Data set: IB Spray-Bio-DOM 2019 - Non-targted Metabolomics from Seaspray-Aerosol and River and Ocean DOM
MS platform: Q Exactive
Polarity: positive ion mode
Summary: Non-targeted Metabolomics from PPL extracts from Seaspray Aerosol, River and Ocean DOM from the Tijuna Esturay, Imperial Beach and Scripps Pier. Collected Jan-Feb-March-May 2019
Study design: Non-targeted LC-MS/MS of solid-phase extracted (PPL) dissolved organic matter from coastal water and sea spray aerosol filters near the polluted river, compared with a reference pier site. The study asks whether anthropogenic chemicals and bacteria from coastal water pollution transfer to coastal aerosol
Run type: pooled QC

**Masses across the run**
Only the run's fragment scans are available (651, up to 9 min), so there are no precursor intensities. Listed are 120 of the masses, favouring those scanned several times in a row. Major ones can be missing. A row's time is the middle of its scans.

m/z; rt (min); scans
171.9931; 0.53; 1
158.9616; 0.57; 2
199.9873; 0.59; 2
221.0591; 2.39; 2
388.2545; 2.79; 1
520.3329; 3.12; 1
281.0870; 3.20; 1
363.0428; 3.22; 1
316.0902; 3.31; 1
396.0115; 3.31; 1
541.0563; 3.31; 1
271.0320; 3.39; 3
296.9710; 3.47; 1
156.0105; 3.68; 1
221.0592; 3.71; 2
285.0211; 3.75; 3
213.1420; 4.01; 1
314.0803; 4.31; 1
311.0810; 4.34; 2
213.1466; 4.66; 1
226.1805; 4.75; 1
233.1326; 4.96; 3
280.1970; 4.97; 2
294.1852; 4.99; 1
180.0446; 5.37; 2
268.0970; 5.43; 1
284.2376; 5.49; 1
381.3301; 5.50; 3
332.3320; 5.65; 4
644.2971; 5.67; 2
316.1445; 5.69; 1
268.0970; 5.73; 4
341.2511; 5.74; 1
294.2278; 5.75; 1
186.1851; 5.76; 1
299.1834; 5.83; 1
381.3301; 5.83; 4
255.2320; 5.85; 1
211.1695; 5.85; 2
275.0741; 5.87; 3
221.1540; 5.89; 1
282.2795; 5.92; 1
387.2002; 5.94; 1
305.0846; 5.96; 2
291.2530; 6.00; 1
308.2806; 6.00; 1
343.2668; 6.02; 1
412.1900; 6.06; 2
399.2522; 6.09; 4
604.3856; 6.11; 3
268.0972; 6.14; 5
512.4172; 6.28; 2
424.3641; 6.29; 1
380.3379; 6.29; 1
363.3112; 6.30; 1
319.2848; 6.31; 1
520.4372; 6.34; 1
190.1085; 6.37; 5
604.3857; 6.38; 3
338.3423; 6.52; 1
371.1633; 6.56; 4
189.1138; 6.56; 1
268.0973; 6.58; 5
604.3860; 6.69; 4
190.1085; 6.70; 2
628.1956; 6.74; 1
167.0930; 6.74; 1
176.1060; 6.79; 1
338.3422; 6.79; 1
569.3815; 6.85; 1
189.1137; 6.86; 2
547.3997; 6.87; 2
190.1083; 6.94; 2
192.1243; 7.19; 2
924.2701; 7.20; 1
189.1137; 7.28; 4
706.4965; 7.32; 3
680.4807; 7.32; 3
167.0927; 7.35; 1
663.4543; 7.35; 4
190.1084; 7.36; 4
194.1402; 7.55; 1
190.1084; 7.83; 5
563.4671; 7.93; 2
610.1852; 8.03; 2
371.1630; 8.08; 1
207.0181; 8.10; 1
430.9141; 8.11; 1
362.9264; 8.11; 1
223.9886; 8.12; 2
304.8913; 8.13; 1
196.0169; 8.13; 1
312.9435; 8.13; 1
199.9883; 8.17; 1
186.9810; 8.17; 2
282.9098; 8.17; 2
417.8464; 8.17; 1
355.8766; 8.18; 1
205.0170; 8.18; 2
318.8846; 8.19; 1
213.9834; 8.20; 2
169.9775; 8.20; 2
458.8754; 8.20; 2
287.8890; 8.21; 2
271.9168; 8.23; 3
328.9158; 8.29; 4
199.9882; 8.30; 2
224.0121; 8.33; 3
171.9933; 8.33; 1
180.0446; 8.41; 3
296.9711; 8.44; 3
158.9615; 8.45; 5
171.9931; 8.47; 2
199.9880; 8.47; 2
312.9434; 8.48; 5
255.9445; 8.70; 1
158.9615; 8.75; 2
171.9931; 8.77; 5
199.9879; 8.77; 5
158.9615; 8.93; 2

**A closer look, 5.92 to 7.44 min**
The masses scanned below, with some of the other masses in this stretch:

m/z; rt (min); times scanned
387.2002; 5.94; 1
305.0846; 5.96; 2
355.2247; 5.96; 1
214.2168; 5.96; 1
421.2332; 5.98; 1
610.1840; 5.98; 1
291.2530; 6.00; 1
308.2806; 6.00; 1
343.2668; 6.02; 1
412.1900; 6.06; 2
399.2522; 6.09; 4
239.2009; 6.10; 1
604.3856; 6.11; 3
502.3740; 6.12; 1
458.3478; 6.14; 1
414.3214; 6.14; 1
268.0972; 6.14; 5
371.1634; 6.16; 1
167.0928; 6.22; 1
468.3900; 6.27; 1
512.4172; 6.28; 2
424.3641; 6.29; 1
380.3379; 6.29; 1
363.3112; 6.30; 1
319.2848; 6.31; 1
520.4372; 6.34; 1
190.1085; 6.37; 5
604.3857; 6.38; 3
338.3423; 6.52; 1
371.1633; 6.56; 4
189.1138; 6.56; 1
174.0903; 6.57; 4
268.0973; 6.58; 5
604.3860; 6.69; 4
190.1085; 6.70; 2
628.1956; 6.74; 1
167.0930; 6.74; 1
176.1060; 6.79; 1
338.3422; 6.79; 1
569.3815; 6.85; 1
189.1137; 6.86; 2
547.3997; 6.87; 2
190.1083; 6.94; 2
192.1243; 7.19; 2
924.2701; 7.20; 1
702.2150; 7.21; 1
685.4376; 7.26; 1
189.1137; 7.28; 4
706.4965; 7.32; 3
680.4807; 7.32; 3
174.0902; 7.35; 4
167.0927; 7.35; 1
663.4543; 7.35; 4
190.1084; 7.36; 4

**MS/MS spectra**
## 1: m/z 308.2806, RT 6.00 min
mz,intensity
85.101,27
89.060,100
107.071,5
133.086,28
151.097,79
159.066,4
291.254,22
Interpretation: Tentatively 2-[2-(2-decoxyethoxy)ethoxy]ethanol, CCCCCCCCCCOCCOCCOCCO or a related isomer (C16H34O4, [M+NH4]+). Class: Organooxygen compounds.
Fragment ions:
  85.101 C6H13+
  107.071 C4H11O3+
  151.097 C6H15O4+
  291.254 C16H35O4+ (loss of NH3)

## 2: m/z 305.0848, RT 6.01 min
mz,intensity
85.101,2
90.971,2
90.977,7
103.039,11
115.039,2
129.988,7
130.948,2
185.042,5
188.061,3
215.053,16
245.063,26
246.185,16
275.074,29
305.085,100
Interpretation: Ion formula probably C10H18NaO9+.
Fragment ions:
  85.101 C6H13+
  103.039 C4H7O3+
  115.039 C5H7O3+
  185.042 C6H10NaO5+
  215.053 C7H12NaO6+ (loss of C3H6O3)
  245.063 C8H14NaO7+ (loss of C2H4O2)
  275.074 C9H16NaO8+ (loss of CH2O)
  305.085 precursor

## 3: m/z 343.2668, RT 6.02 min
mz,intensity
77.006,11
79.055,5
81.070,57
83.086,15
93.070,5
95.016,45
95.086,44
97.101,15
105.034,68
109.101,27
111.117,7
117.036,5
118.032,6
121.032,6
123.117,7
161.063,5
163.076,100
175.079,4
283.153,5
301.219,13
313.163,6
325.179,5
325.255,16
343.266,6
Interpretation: Ion C20H39O2S+, likely [M+H]+ of C20H38O2S; structure open. This scan alone may not settle the call.
Fragment ions:
  77.006 C2H5OS+
  79.055 C6H7+
  81.070 C6H9+
  83.086 C6H11+
  93.070 C7H9+
  95.016 C2H7O2S+
  95.086 C7H11+
  97.101 C7H13+
  109.101 C8H13+
  111.117 C8H15+
  117.036 C5H9OS+
  121.032 C4H9O2S+
  123.117 C9H15+
  161.063 C7H13O2S+
  175.079 C8H15O2S+
  301.219 C17H33O2S+ (loss of C3H6)
  325.255 C20H37OS+ (loss of H2O)
  343.266 precursor

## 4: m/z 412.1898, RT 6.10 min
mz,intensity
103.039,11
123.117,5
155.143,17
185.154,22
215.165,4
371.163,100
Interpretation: By mass alone: 155.143 C10H19O+, 123.117 C9H15+, 103.039 C4H7O3+. Formula candidates: C19H30N3O5S+ 0.14; C27H26NO3+ 0.09. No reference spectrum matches.

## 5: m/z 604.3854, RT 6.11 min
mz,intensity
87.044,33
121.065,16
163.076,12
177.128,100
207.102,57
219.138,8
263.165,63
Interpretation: [M+NH4]+ of C34H50O8, probably Cc1cc(CCC(=O)OCCOCCOCCOC(=O)CCc2cc(C)c(O)c(C(C)(C)C)c2)cc(C(C)(C)C)c1O. Class: Benzene and substituted derivatives.
Candidates for C34H50O8 [M+NH4]+, with the chance of each:
  Cc1cc(CCC(=O)OCCOCCOCCOC(=O)CCc2cc(C)c(O)c(C(C)(C)C)c2)cc(C(C)(C)C)c1O (0.85)
  not listed (0.15)
Fragment ions:
  87.044 C4H7O2+
  121.065 C8H9O+
  163.076 C10H11O2+
  177.128 C12H17O+
  207.102 C12H15O3+
  219.138 C14H19O2+
  263.165 C16H23O3+

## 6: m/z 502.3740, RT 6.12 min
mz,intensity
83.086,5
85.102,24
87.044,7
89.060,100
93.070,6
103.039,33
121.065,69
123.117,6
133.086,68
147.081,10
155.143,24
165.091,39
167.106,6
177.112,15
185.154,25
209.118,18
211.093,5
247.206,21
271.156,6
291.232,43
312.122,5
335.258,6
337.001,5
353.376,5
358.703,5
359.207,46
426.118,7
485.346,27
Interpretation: Ion C27H52NO7+, likely [M+NH4]+ of C27H48O7; structure open. Class: Benzene and substituted derivatives.
Candidates for C27H48O7 [M+NH4]+, with the chance of each:
  CCCCCCC(C)(C)c1ccc(OCCOCCOCCOCCOCCOCCO)cc1 (0.21)
  CCCCCCCCCc1ccc(OCCOCCOCCOCCOCCOCCO)cc1 (0.14)
  not listed (0.65)
Fragment ions:
  83.086 C6H11+
  85.102 C6H13+
  87.044 C4H7O2+
  93.070 C7H9+
  103.039 C4H7O3+
  121.065 C8H9O+
  123.117 C9H15+
  147.081 C10H11O+
  155.143 C10H19O+
  165.091 C10H13O2+
  185.154 C11H21O2+
  209.118 C12H17O3+
  247.206 C17H27O+
  359.207 C18H31O7+
  485.346 C27H49O7+ (loss of NH3)

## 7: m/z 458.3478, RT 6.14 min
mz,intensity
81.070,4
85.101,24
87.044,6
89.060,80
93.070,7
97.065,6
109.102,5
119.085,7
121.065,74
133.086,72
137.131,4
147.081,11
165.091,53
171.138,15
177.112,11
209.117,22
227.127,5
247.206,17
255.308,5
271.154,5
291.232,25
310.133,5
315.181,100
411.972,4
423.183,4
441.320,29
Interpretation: Ion C25H48NO6+, likely [M+NH4]+ of C25H44O6; structure open. Class: Benzene and substituted derivatives.
Candidates for C25H44O6 [M+NH4]+, with the chance of each:
  CCCCCCC(C)(C)c1ccc(OCCOCCOCCOCCOCCO)cc1 (0.28)
  CCCCCCCCCc1ccc(OCCOCCOCCOCCOCCO)cc1 (0.14)
  not listed (0.58)
Fragment ions:
  81.070 C6H9+
  85.101 C6H13+
  87.044 C4H7O2+
  93.070 C7H9+
  97.065 C6H9O+
  109.102 C8H13+
  119.085 C9H11+
  121.065 C8H9O+
  147.081 C10H11O+
  165.091 C10H13O2+
  171.138 C10H19O2+
  209.117 C12H17O3+
  247.206 C17H27O+
  271.154 C14H23O5+
  315.181 C16H27O6+
  441.320 C25H45O6+ (loss of NH3)

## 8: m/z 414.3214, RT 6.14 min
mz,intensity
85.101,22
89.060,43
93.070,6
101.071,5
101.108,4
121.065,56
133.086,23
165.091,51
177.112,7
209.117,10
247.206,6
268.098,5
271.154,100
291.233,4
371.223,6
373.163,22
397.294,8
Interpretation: Ion C23H44NO5+, likely [M+NH4]+ of C23H40O5; structure open.
Fragment ions:
  85.101 C6H13+
  93.070 C7H9+
  121.065 C8H9O+
  165.091 C10H13O2+
  209.117 C12H17O3+
  271.154 C14H23O5+
  397.294 C23H41O5+ (loss of NH3)

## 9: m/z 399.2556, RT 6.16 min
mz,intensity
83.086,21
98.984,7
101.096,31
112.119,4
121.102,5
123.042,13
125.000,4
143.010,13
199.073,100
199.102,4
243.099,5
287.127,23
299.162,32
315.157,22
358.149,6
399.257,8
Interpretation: By mass alone: 121.102 C9H13+, 101.096 C6H13O+, 83.086 C6H11+. No formula scored well. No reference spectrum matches.

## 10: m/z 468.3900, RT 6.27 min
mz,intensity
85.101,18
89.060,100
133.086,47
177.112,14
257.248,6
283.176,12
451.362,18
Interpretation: Ion C24H54NO7+, likely [M+NH4]+ of C24H50O7; structure open.
Candidates for C24H50O7 [M+NH4]+, with the chance of each:
  Hexaethylene glycol monododecyl ether, CCCCCCCCCCCCOCCOCCOCCOCCOCCOCCO (0.38)
  CCCCCCCCCCC(C)OCCOCCOCCOCCOCCOCCO (in silico) (0.05)
  not listed (0.57)
Fragment ions:
  85.101 C6H13+
  257.248 C16H33O2+
  283.176 C12H27O7+
  451.362 C24H51O7+ (loss of NH3)

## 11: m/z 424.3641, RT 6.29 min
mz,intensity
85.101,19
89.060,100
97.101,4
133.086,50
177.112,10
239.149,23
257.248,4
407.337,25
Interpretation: [M+NH4]+ of C22H46O6; probably Laureth-5, CCCCCCCCCCCCOCCOCCOCCOCCOCCO or a near isomer. Class: Organooxygen compounds.
Fragment ions:
  85.101 C6H13+
  97.101 C7H13+
  239.149 C10H23O6+
  407.337 C22H47O6+ (loss of NH3)

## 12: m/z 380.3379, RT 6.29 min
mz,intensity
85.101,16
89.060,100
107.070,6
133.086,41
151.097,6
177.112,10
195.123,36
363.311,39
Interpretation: [M+NH4]+ of C20H42O5; probably 3,6,9,12-Tetraoxatetracosan-1-ol, CCCCCCCCCCCCOCCOCCOCCOCCO or a near isomer. Class: Organooxygen compounds.
Fragment ions:
  85.101 C6H13+
  107.070 C4H11O3+
  151.097 C6H15O4+
  195.123 C8H19O5+
  363.311 C20H43O5+ (loss of NH3)

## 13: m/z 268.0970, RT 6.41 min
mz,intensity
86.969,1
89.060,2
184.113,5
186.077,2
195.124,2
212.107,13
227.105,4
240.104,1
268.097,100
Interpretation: Composition C16H14NO3+; not identified further.
Fragment ions:
  184.113 C13H14N+ (loss of C3O3)
  212.107 C14H14NO+ (loss of C2O2)
  268.097 precursor

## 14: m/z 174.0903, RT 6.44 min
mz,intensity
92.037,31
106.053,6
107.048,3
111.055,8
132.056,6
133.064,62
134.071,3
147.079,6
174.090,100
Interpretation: Precursor loses HCN to 147.079. By mass alone: 134.071 C7H8N3+, 132.056 C7H6N3+. No formula scored well. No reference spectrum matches.

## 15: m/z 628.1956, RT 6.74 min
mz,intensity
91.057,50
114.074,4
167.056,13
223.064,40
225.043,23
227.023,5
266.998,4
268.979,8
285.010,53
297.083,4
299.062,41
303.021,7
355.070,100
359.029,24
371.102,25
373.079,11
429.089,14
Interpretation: Likely siloxane background ion.

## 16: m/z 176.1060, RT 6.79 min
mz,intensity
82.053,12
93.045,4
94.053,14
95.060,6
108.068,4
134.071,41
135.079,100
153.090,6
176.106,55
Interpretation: By mass alone: 134.071 C7H8N3+. No formula scored well. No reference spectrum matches.

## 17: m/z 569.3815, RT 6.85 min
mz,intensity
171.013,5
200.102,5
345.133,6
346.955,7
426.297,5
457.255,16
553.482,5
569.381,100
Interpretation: Tentatively Tris(2-ethylhexyl)trimellitate, CCCCC(CC)COC(=O)c1ccc(C(=O)OCC(CC)CCCC)c(C(=O)OCC(CC)CCCC)c1 or a related isomer (C33H54O6, [M+Na]+).
Fragment ions:
  457.255 C25H38NaO6+
  569.381 precursor

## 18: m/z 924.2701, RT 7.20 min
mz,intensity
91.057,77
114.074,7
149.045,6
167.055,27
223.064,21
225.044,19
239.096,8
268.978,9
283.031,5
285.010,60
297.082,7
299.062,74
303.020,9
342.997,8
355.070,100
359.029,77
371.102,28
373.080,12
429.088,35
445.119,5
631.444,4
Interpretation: Likely siloxane background ion.

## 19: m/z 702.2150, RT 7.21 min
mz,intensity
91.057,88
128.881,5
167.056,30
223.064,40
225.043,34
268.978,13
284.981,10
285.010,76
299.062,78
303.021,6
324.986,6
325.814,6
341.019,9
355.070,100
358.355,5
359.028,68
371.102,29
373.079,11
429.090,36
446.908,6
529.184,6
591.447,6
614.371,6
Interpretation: Likely siloxane background ion.

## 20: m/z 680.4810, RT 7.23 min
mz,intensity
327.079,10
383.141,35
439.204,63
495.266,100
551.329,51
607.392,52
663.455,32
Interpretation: [M+NH4]+ of C42H63O4P, probably Tris(2,4-di-tert-butylphenyl)phosphate, CC(C)(C)c1ccc(OP(=O)(Oc2ccc(C(C)(C)C)cc2C(C)(C)C)Oc2ccc(C(C)(C)C)cc2C(C)(C)C)c(C(C)(C)C)c1. Class: Organic phosphoric acids and derivatives.
Candidates for C42H63O4P [M+NH4]+, with the chance of each:
  Tris(2,4-di-tert-butylphenyl)phosphate, CC(C)(C)c1ccc(OP(=O)(Oc2ccc(C(C)(C)C)cc2C(C)(C)C)Oc2ccc(C(C)(C)C)cc2C(C)(C)C)c(C(C)(C)C)c1 (0.84)
  not listed (0.16)
Fragment ions:
  327.079 C18H16O4P+
  383.141 C22H24O4P+
  439.204 C26H32O4P+
  495.266 C30H40O4P+
  551.329 C34H48O4P+
  607.392 C38H56O4P+ (loss of C4H11N)
  663.455 C42H64O4P+ (loss of NH3)

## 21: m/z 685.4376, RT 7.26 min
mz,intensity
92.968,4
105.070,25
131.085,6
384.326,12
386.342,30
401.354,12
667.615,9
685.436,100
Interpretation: Elutes with scan 20, and together they fit one molecule, C42H63O4P, as [M+NH4]+ there and [M+Na]+ here. The ion is then C42H63NaO4P+.

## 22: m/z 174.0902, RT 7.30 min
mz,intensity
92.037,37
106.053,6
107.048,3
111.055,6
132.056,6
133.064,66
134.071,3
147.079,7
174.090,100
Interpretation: Precursor loses HCN to 147.079. By mass alone: 132.056 C7H6N3+. No formula scored well. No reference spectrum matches.

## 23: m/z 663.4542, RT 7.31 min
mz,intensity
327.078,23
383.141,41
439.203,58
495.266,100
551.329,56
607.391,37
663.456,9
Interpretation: Elutes with scan 20, and together they fit one molecule, C42H63O4P, as [M+NH4]+ there and [M+H]+ here. Tris(2,4-di-tert-butylphenyl)phosphate, C42H63O4P, [M+H]+, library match (level 2). SMILES CC(C)(C)c1ccc(OP(=O)(Oc2ccc(C(C)(C)C)cc2C(C)(C)C)Oc2ccc(C(C)(C)C)cc2C(C)(C)C)c(C(C)(C)C)c1 No standard was run, so an isomer is possible.
Fragment ions:
  383.141 C22H24O4P+
  439.203 C26H32O4P+
  495.266 C30H40O4P+
  551.329 C34H48O4P+
  607.391 C38H56O4P+ (loss of C4H8)
  663.456 precursor

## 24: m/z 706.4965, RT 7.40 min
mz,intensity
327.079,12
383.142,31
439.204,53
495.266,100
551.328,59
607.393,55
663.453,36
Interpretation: Formula candidates: C44H69NO4P+ 0.19. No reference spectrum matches.

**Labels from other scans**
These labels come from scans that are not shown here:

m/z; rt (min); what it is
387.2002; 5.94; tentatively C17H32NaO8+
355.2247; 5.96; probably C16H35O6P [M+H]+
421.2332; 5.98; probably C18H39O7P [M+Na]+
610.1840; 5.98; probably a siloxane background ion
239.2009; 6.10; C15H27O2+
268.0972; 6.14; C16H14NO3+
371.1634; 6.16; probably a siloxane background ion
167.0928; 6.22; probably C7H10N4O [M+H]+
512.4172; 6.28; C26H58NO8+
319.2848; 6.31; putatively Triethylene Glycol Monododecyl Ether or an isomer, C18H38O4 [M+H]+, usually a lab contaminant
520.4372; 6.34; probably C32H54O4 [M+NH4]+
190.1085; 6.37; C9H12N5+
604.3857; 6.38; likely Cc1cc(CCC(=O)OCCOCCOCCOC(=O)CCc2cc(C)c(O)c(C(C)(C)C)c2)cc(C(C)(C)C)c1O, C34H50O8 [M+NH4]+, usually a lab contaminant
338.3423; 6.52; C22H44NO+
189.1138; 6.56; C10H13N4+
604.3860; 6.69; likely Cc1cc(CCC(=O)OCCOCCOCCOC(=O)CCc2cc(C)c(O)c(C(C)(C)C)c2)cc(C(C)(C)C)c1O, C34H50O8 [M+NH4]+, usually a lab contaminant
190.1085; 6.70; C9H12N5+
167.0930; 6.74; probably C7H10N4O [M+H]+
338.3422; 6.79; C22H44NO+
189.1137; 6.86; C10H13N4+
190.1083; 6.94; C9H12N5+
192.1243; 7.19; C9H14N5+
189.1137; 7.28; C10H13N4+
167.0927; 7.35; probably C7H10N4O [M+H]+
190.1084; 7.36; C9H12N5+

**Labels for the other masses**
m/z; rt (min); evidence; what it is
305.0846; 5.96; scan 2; tentatively C10H18NaO9+
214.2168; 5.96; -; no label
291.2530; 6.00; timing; probably [M+H]+ of the molecule that gives 308.2806 (tentatively 2-[2-(2-decoxyethoxy)ethoxy]ethanol or an isomer), usually a lab contaminant
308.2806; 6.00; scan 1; tentatively 2-[2-(2-decoxyethoxy)ethoxy]ethanol or an isomer, C16H34O4 [M+NH4]+, usually a lab contaminant
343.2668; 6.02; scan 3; probably C20H38O2S [M+H]+
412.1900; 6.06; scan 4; no label
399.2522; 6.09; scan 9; no label
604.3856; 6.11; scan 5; likely Cc1cc(CCC(=O)OCCOCCOCCOC(=O)CCc2cc(C)c(O)c(C(C)(C)C)c2)cc(C(C)(C)C)c1O, C34H50O8 [M+NH4]+, usually a lab contaminant
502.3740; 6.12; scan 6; probably C27H48O7 [M+NH4]+
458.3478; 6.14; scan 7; probably C25H44O6 [M+NH4]+
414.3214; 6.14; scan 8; probably C23H40O5 [M+NH4]+
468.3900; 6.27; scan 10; probably C24H50O7 [M+NH4]+
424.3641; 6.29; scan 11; likely Laureth-5 or an isomer, C22H46O6 [M+NH4]+, usually a lab contaminant
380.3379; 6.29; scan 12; likely 3,6,9,12-Tetraoxatetracosan-1-ol or an isomer, C20H42O5 [M+NH4]+, usually a lab contaminant
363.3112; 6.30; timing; probably [M+H]+ of the molecule that gives 380.3379 (likely 3,6,9,12-Tetraoxatetracosan-1-ol or an isomer), usually a lab contaminant
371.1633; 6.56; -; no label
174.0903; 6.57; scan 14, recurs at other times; no label (perhaps background, or a peak's tail)
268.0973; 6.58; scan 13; C16H14NO3+
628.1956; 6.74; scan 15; probably a siloxane background ion
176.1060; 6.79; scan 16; no label
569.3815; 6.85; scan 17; tentatively Tris(2-ethylhexyl)trimellitate or an isomer, C33H54O6 [M+Na]+, usually a lab contaminant
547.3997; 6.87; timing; probably [M+H]+ of the molecule that gives 569.3815 (tentatively Tris(2-ethylhexyl)trimellitate or an isomer), usually a lab contaminant
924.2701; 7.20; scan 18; probably a siloxane background ion
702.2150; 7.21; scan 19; probably a siloxane background ion
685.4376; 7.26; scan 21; probably C42H63NaO4P+
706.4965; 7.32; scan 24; no label
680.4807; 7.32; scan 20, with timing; probably [M+NH4]+ of the molecule that gives 663.4543 (putatively Tris(2,4-di-tert-butylphenyl)phosphate), usually a lab contaminant
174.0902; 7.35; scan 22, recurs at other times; no label (perhaps background, or a peak's tail)
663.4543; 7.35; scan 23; putatively Tris(2,4-di-tert-butylphenyl)phosphate, C42H63O4P [M+H]+, usually a lab contaminant

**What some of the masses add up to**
- At 6.00 min, 2 masses probably come from one molecule, tentatively 2-[2-(2-decoxyethoxy)ethoxy]ethanol or an isomer (C16H34O4), usually a lab contaminant: 308.2806 [M+NH4]+ and 291.2530 [M+H]+.
- At 6.29 min, 2 masses probably come from one molecule, likely 3,6,9,12-Tetraoxatetracosan-1-ol or an isomer (C20H42O5), usually a lab contaminant: 380.3379 [M+NH4]+ and 363.3112 [M+H]+.
- At 6.85 min, 2 masses probably come from one molecule, tentatively Tris(2-ethylhexyl)trimellitate or an isomer (C33H54O6), usually a lab contaminant: 569.3815 [M+Na]+ and 547.3997 [M+H]+.
- At 7.35 min, 2 masses probably come from one molecule, putatively Tris(2,4-di-tert-butylphenyl)phosphate (C42H63O4P), usually a lab contaminant: 663.4543 [M+H]+ and 680.4807 [M+NH4]+.